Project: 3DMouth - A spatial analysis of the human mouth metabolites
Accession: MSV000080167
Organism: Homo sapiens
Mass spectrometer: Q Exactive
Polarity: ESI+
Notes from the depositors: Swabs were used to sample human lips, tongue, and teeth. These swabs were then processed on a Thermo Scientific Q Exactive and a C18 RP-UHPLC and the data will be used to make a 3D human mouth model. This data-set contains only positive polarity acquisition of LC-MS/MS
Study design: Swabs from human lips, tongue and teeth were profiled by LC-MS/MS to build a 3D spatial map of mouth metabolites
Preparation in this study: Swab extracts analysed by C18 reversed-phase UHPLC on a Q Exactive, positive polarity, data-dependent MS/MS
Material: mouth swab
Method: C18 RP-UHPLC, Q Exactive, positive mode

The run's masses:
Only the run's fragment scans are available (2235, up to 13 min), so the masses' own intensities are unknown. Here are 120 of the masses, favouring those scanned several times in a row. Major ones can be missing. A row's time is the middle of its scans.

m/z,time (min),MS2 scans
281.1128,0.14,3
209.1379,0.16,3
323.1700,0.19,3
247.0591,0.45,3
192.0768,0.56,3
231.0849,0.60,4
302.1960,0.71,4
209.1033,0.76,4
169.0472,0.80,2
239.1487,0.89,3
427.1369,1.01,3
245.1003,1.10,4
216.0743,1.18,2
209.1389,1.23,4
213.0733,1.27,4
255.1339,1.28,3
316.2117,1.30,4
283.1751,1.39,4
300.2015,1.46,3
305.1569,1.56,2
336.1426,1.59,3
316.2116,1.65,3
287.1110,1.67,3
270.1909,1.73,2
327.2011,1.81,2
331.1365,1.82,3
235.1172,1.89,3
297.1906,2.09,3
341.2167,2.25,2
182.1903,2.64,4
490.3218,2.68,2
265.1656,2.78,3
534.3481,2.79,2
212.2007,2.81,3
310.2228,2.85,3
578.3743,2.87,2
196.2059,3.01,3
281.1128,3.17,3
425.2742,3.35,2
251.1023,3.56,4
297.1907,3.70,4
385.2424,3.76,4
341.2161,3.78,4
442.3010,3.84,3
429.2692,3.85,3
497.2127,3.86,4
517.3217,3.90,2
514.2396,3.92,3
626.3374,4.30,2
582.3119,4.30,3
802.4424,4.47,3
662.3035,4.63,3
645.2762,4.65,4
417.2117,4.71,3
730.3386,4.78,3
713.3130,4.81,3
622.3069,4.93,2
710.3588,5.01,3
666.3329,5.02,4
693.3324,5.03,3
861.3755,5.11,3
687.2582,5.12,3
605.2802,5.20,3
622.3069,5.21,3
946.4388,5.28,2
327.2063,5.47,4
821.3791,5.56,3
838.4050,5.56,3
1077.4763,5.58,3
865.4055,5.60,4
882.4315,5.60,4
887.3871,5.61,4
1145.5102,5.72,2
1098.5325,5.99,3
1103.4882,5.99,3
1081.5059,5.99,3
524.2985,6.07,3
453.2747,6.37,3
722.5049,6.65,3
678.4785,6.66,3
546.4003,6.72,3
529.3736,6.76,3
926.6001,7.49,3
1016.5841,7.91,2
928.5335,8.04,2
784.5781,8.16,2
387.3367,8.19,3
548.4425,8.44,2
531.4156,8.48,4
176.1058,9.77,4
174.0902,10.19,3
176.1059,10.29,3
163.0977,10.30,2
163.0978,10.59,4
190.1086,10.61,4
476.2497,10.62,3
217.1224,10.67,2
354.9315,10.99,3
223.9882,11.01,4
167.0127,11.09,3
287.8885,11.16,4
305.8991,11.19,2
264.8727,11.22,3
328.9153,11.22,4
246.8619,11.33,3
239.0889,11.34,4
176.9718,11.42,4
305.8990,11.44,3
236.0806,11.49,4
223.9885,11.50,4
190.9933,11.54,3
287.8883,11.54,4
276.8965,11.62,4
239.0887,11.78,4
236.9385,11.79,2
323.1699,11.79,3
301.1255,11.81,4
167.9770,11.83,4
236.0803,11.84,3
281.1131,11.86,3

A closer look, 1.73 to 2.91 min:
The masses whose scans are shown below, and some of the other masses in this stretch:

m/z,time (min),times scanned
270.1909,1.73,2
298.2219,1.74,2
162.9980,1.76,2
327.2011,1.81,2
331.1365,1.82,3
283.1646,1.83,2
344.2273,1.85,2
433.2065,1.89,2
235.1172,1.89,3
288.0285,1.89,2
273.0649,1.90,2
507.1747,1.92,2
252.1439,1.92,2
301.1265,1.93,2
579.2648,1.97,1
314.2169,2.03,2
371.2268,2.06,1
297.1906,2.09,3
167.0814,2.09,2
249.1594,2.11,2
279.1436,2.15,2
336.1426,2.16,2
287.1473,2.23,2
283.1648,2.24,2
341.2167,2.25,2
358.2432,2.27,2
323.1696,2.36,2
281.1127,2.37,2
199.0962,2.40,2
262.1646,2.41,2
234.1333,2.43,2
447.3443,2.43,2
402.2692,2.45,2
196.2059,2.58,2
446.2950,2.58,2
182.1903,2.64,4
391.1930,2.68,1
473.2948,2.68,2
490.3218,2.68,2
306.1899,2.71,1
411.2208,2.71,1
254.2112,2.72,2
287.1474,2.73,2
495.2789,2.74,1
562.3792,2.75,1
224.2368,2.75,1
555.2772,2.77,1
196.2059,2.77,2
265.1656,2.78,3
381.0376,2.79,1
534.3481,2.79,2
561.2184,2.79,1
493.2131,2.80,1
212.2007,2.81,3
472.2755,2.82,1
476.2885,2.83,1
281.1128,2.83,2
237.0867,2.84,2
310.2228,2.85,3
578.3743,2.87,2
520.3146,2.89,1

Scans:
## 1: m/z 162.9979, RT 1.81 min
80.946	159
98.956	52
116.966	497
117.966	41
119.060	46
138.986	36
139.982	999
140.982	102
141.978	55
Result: Likely inorganic or metal-containing ion. Estimated probability 0.80.

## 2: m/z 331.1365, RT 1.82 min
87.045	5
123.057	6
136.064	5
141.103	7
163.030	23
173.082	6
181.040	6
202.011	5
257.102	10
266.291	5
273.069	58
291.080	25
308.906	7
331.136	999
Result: Ion formula probably C13H24NaO8+. This ion alone may not settle the call.

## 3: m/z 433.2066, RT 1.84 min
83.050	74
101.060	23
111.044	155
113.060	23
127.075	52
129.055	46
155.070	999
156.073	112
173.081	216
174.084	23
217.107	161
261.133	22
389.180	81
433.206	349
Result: Tentatively 1,4,7,14,17,20-hexaoxacyclohexacosane-8,13,21,26-tetrone, O=C1CCCCC(=O)OCCOCCOC(=O)CCCCC(=O)OCCOCCO1 (C20H32O10, [M+H]+). Estimated probability 0.67. Class: Carboxylic acids and derivatives.
Possible structures for C20H32O10 [M+H]+ (probability):
1,4,7,14,17,20-hexaoxacyclohexacosane-8,13,21,26-tetrone, O=C1CCCCC(=O)OCCOCCOC(=O)CCCCC(=O)OCCOCCO1 (0.67)
none of these (0.33)

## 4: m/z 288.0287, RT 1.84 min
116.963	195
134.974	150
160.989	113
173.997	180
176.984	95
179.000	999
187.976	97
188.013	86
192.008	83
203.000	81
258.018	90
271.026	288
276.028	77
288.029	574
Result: Likely iron adduct ion: FeC10H16O6+. Estimated probability 0.79.

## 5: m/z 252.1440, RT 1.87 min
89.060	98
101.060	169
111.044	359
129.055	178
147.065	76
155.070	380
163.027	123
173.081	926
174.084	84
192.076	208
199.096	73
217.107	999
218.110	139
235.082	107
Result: Neutral losses: H2O + NH3 to 217.107. Fragment formulas: 217.107 C10H17O5+, 129.055 C6H9O3+, 111.044 C6H7O2+. Tentatively 6-[2-(2-hydroxyethoxy)ethoxy]-6-oxohexanoic acid, O=C(O)CCCCC(=O)OCCOCCO or a related isomer (C10H18O6, [M+NH4]+). Estimated probability 0.52.
Possible structures for C10H18O6 [M+NH4]+ (probability):
6-[2-(2-hydroxyethoxy)ethoxy]-6-oxohexanoic acid, O=C(O)CCCCC(=O)OCCOCCO (0.41)
bis(2-hydroxyethyl) hexanedioate, O=C(CCCCC(=O)OCCO)OCCO (0.22)
bis(2-hydroxyethyl) 3-methylpentanedioate, CC(CC(=O)OCCO)CC(=O)OCCO (0.04)
none of these (0.33)

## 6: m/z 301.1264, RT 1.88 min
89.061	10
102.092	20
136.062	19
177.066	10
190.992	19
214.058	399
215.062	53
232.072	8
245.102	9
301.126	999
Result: Likely formula C13H18N4O3 ([M+Na]+, ion C13H18N4NaO3+). This ion alone may not settle the call. Estimated probability 0.72.

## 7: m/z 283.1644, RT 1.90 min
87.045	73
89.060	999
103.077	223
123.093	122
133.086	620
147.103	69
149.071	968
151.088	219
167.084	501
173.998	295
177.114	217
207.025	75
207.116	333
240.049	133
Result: Likely formula C14H22N2O4 ([M+H]+, ion C14H23N2O4+). This scan alone may not settle the call. Estimated probability 0.88.

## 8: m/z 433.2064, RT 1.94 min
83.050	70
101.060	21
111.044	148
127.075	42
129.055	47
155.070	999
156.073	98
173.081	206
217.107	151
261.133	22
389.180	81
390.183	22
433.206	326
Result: Tentatively 1,4,7,14,17,20-hexaoxacyclohexacosane-8,13,21,26-tetrone, O=C1CCCCC(=O)OCCOCCOC(=O)CCCCC(=O)OCCOCCO1 (C20H32O10, [M+H]+). Estimated probability 0.67. Class: Carboxylic acids and derivatives.
Possible structures for C20H32O10 [M+H]+ (probability):
1,4,7,14,17,20-hexaoxacyclohexacosane-8,13,21,26-tetrone, O=C1CCCCC(=O)OCCOCCOC(=O)CCCCC(=O)OCCOCCO1 (0.67)
none of these (0.33)

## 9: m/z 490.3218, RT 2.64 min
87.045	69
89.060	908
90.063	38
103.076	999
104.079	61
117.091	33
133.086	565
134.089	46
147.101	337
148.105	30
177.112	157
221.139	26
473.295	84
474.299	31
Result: [M+NH4]+ of C21H44O11, probably COCCOCCOCCOCCOCCOCCOCCOCCOCCOCCO. Estimated probability 0.75. Class: Organooxygen compounds.
Possible structures for C21H44O11 [M+NH4]+ (probability):
COCCOCCOCCOCCOCCOCCOCCOCCOCCOCCO (0.75)
none of these (0.25)

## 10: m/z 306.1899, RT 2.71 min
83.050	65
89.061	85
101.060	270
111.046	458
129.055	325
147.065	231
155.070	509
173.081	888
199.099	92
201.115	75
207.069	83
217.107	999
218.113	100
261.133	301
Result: Neutral losses: C2H7N to 261.133. Ion formula probably C14H28NO6+. This spectrum alone may not be enough to confirm it. Estimated probability 0.64.

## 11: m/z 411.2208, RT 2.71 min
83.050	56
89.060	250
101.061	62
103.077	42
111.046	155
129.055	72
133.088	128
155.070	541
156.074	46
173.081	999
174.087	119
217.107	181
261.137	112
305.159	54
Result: Tentatively O=C(O)CCCCC(=O)OCCOCCOCCOCCOCCOCCO or a related isomer (C18H34O10, [M+H]+). Estimated probability 0.51.
Possible structures for C18H34O10 [M+H]+ (probability):
O=C(O)CCCCC(=O)OCCOCCOCCOCCOCCOCCO (0.37)
bis[2-[2-(2-hydroxyethoxy)ethoxy]ethyl] hexanedioate, O=C(CCCCC(=O)OCCOCCOCCO)OCCOCCOCCO (0.14)
none of these (0.49)

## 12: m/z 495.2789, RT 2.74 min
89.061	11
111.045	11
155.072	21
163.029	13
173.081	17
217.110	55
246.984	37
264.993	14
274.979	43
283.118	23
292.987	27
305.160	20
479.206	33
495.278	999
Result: Comes out with scan 9, and the two masses fit one molecule, C21H44O11, as [M+NH4]+ there and [M+Na]+ here. So this ion is probably C21H44NaO11+.

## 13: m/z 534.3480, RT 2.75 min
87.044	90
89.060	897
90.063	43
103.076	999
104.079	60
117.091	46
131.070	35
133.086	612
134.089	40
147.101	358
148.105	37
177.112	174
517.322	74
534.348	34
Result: [M+NH4]+ of C23H48O12, probably COCCOCCOCCOCCOCCOCCOCCOCCOCCOCCOCCO. Estimated probability 0.77. Class: Organooxygen compounds.
Possible structures for C23H48O12 [M+NH4]+ (probability):
COCCOCCOCCOCCOCCOCCOCCOCCOCCOCCOCCO (0.77)
none of these (0.23)

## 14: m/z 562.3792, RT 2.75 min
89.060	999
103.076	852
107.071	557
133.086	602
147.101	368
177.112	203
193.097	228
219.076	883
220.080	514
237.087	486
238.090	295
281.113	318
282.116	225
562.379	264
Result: Fragments: 107.071 C4H11O3+, 103.076 C5H11O2+, 89.060 C4H9O2+. Ion formula probably C25H56NO12+. Estimated probability 0.70.

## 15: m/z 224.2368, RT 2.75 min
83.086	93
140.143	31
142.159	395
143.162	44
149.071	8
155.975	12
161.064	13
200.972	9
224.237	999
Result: Likely formula C15H29N ([M+H]+, ion C15H30N+). Estimated probability 0.81. Class: Organonitrogen compounds.

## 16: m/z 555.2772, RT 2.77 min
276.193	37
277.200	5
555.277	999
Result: Appears at about the same time as scan 13, and the two masses fit one molecule, C23H48O12, as [M+NH4]+ there and [M+K]+ here. Tentatively COCCOCCOCCOCCOCCOCCOCCOCCOCCOCCOCCO (C23H48O12, [M+K]+). Estimated probability 0.62. Class: Organooxygen compounds. This ion alone may not settle the call.

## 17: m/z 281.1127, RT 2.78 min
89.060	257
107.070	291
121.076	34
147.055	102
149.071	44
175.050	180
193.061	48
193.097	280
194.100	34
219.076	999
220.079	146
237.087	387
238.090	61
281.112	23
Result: Tentative formulas, best first: C13H17N2O5+, score 0.85. Top candidate: [M+H]+ of C13H16N2O5. Under C13H17N2O5+: fragments: 237.087 C11H13N2O4+, 219.076 C11H11N2O3+. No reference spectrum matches.

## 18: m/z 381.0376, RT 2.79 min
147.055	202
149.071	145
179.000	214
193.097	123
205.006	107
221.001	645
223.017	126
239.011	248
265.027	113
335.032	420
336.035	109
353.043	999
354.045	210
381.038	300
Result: Likely metal adduct ion. Estimated probability 0.66.

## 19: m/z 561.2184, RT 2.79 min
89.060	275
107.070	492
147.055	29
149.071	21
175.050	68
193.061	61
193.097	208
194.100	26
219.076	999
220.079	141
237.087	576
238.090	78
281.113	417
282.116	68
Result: Fragments with one fitting formula: 107.070 C4H11O3+, 89.060 C4H9O2+. Formula: undetermined. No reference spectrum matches.

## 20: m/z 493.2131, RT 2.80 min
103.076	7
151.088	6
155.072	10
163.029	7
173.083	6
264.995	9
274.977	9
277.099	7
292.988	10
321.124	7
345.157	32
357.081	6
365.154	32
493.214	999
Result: Ion formula probably C22H34N2NaO9+. This ion alone may not settle the call. Estimated probability 0.67.

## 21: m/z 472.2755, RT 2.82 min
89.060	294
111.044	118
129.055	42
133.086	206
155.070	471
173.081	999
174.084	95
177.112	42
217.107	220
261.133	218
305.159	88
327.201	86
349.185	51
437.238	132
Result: Assigned ions: 437.238 C20H37O10+, 217.107 C10H17O5+, 89.060 C4H9O2+. Tentatively O=C(O)CCCCC(=O)OCCOCCOCCOCCOCCOCCOCCO or a related isomer (C20H38O11, [M+NH4]+). Estimated probability 0.51.
Possible structures for C20H38O11 [M+NH4]+ (probability):
O=C(O)CCCCC(=O)OCCOCCOCCOCCOCCOCCOCCO (0.42)
none of these (0.58)

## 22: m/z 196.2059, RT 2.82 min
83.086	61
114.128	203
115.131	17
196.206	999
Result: [M+H]+ of C13H25N, probably N,N-Dicyclohexylmethylamine, CN(C1CCCCC1)C1CCCCC1. Estimated probability 0.88. Class: Organonitrogen compounds.
Possible structures for C13H25N [M+H]+ (probability):
N,N-Dicyclohexylmethylamine, CN(C1CCCCC1)C1CCCCC1 (0.88)
N-hept-6-enylcyclohexanamine, C=CCCCCCNC1CCCCC1 (0.05)
none of these (0.07)

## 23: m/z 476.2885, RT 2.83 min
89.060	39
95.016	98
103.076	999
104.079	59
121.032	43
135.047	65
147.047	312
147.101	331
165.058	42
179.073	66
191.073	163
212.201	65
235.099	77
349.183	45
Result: Ion formula probably C20H46NO9S+. Estimated probability 0.69.

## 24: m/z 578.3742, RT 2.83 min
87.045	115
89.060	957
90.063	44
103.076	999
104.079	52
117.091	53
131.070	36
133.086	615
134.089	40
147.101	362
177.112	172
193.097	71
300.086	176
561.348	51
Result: [M+NH4]+ of C25H52O13, probably COCCOCCOCCOCCOCCOCCOCCOCCOCCOCCOCCOCCO. Estimated probability 0.70. Class: Organooxygen compounds.
Possible structures for C25H52O13 [M+NH4]+ (probability):
COCCOCCOCCOCCOCCOCCOCCOCCOCCOCCOCCOCCO (0.70)
none of these (0.30)

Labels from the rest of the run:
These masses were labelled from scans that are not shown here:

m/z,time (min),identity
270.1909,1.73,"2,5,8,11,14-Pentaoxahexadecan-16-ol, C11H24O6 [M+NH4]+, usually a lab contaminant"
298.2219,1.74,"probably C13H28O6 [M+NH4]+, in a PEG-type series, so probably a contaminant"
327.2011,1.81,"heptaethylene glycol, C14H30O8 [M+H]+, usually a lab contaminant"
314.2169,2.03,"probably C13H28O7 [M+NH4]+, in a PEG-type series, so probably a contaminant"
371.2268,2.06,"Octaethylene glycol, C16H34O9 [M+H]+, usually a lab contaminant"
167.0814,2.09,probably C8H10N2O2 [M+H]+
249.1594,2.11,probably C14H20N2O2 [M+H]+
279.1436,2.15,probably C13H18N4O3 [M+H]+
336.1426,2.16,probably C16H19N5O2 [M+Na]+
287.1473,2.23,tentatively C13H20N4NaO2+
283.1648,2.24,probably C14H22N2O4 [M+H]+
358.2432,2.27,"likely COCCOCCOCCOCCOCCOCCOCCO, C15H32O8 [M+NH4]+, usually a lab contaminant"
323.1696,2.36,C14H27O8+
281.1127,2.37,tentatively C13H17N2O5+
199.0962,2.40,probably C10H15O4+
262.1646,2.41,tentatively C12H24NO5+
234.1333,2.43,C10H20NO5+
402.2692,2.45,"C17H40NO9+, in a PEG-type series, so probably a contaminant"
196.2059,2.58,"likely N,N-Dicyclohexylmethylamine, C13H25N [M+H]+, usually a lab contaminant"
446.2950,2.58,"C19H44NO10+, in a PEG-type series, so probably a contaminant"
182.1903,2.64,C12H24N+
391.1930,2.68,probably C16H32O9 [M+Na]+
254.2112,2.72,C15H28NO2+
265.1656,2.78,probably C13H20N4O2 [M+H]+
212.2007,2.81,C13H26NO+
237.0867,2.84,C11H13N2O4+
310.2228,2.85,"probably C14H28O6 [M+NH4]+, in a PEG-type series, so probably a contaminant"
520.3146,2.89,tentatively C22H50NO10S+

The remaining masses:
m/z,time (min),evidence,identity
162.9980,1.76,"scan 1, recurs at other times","probably an inorganic or metal-containing ion (perhaps background, or a peak's tail)"
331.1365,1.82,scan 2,tentatively C13H24NaO8+
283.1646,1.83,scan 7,probably C14H22N2O4 [M+H]+
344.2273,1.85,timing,"probably [M+NH4]+ of the molecule that gives 327.2011 (heptaethylene glycol), usually a lab contaminant"
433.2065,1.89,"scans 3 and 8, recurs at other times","tentatively 1,4,7,14,17,20-hexaoxacyclohexacosane-8,13,21,26-tetrone, C20H32O10 [M+H]+, usually a lab contaminant (perhaps background, or a peak's tail)"
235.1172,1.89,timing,"probably [M+H]+ of the molecule that gives 252.1439 (C10H18O6), usually a lab contaminant"
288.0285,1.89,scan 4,probably an iron adduct ion
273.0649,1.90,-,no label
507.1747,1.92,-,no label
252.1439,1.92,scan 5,"tentatively 6-[2-(2-hydroxyethoxy)ethoxy]-6-oxohexanoic acid or an isomer, C10H18O6 [M+NH4]+, usually a lab contaminant"
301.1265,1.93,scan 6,probably C13H18N4O3 [M+Na]+
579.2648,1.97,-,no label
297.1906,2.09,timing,"probably [M+H]+ of the molecule that gives 314.2169 (C13H28O7), in a PEG-type series, so probably a contaminant"
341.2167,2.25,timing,"probably [M+H]+ of the molecule that gives 358.2432 (likely COCCOCCOCCOCCOCCOCCOCCO), usually a lab contaminant"
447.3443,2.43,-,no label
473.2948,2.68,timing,"probably [M+H]+ of the molecule that gives 490.3218 (likely COCCOCCOCCOCCOCCOCCOCCOCCOCCOCCO), usually a lab contaminant"
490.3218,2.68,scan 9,"likely COCCOCCOCCOCCOCCOCCOCCOCCOCCOCCO, C21H44O11 [M+NH4]+, usually a lab contaminant"
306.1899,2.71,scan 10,tentatively C14H28NO6+
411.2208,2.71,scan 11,"tentatively O=C(O)CCCCC(=O)OCCOCCOCCOCCOCCOCCO or an isomer, C18H34O10 [M+H]+, usually a lab contaminant"
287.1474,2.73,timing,probably [M+Na]+ of the molecule that gives 265.1656 (C13H20N4O2)
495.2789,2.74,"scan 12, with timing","probably [M+Na]+ of the molecule that gives 490.3218 (likely COCCOCCOCCOCCOCCOCCOCCOCCOCCOCCO), usually a lab contaminant"
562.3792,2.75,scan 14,"tentatively C25H56NO12+, in a PEG-type series, so probably a contaminant"
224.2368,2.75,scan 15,probably C15H29N [M+H]+
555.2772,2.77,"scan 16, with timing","probably [M+K]+ of the molecule that gives 534.3481 (likely COCCOCCOCCOCCOCCOCCOCCOCCOCCOCCOCCO), usually a lab contaminant"
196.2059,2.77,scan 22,"likely N,N-Dicyclohexylmethylamine, C13H25N [M+H]+, usually a lab contaminant"
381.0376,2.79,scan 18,probably a metal adduct ion
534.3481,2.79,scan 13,"likely COCCOCCOCCOCCOCCOCCOCCOCCOCCOCCOCCO, C23H48O12 [M+NH4]+, usually a lab contaminant"
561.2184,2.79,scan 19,no label
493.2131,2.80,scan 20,tentatively C22H34N2NaO9+
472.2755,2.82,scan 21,"tentatively O=C(O)CCCCC(=O)OCCOCCOCCOCCOCCOCCOCCO or an isomer, C20H38O11 [M+NH4]+, usually a lab contaminant"
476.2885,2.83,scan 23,tentatively C20H46NO9S+
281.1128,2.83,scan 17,no label
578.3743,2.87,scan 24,"likely COCCOCCOCCOCCOCCOCCOCCOCCOCCOCCOCCOCCO, C25H52O13 [M+NH4]+, usually a lab contaminant"

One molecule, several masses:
- At 1.81 min, 2 masses probably come from one molecule, heptaethylene glycol (C14H30O8), usually a lab contaminant: 327.2011 [M+H]+ and 344.2273 [M+NH4]+.
- At 1.92 min, 2 masses probably come from one molecule, tentatively 6-[2-(2-hydroxyethoxy)ethoxy]-6-oxohexanoic acid or an isomer (C10H18O6), usually a lab contaminant: 252.1439 [M+NH4]+ and 235.1172 [M+H]+.
- At 2.03 min, 2 masses probably come from one molecule, C13H28O7, in a PEG-type series, so probably a contaminant: 314.2169 [M+NH4]+ and 297.1906 [M+H]+.
- At 2.27 min, 2 masses probably come from one molecule, likely COCCOCCOCCOCCOCCOCCOCCO (C15H32O8), usually a lab contaminant: 358.2432 [M+NH4]+ and 341.2167 [M+H]+.
- At 2.68 min, 3 masses probably come from one molecule, likely COCCOCCOCCOCCOCCOCCOCCOCCOCCOCCO (C21H44O11), usually a lab contaminant: 490.3218 [M+NH4]+, 473.2948 [M+H]+ and 495.2789 [M+Na]+.
- At 2.78 min, 2 masses probably come from one molecule, C13H20N4O2: 265.1656 [M+H]+ and 287.1474 [M+Na]+.
- At 2.79 min, 2 masses probably come from one molecule, likely COCCOCCOCCOCCOCCOCCOCCOCCOCCOCCOCCO (C23H48O12), usually a lab contaminant: 534.3481 [M+NH4]+ and 555.2772 [M+K]+.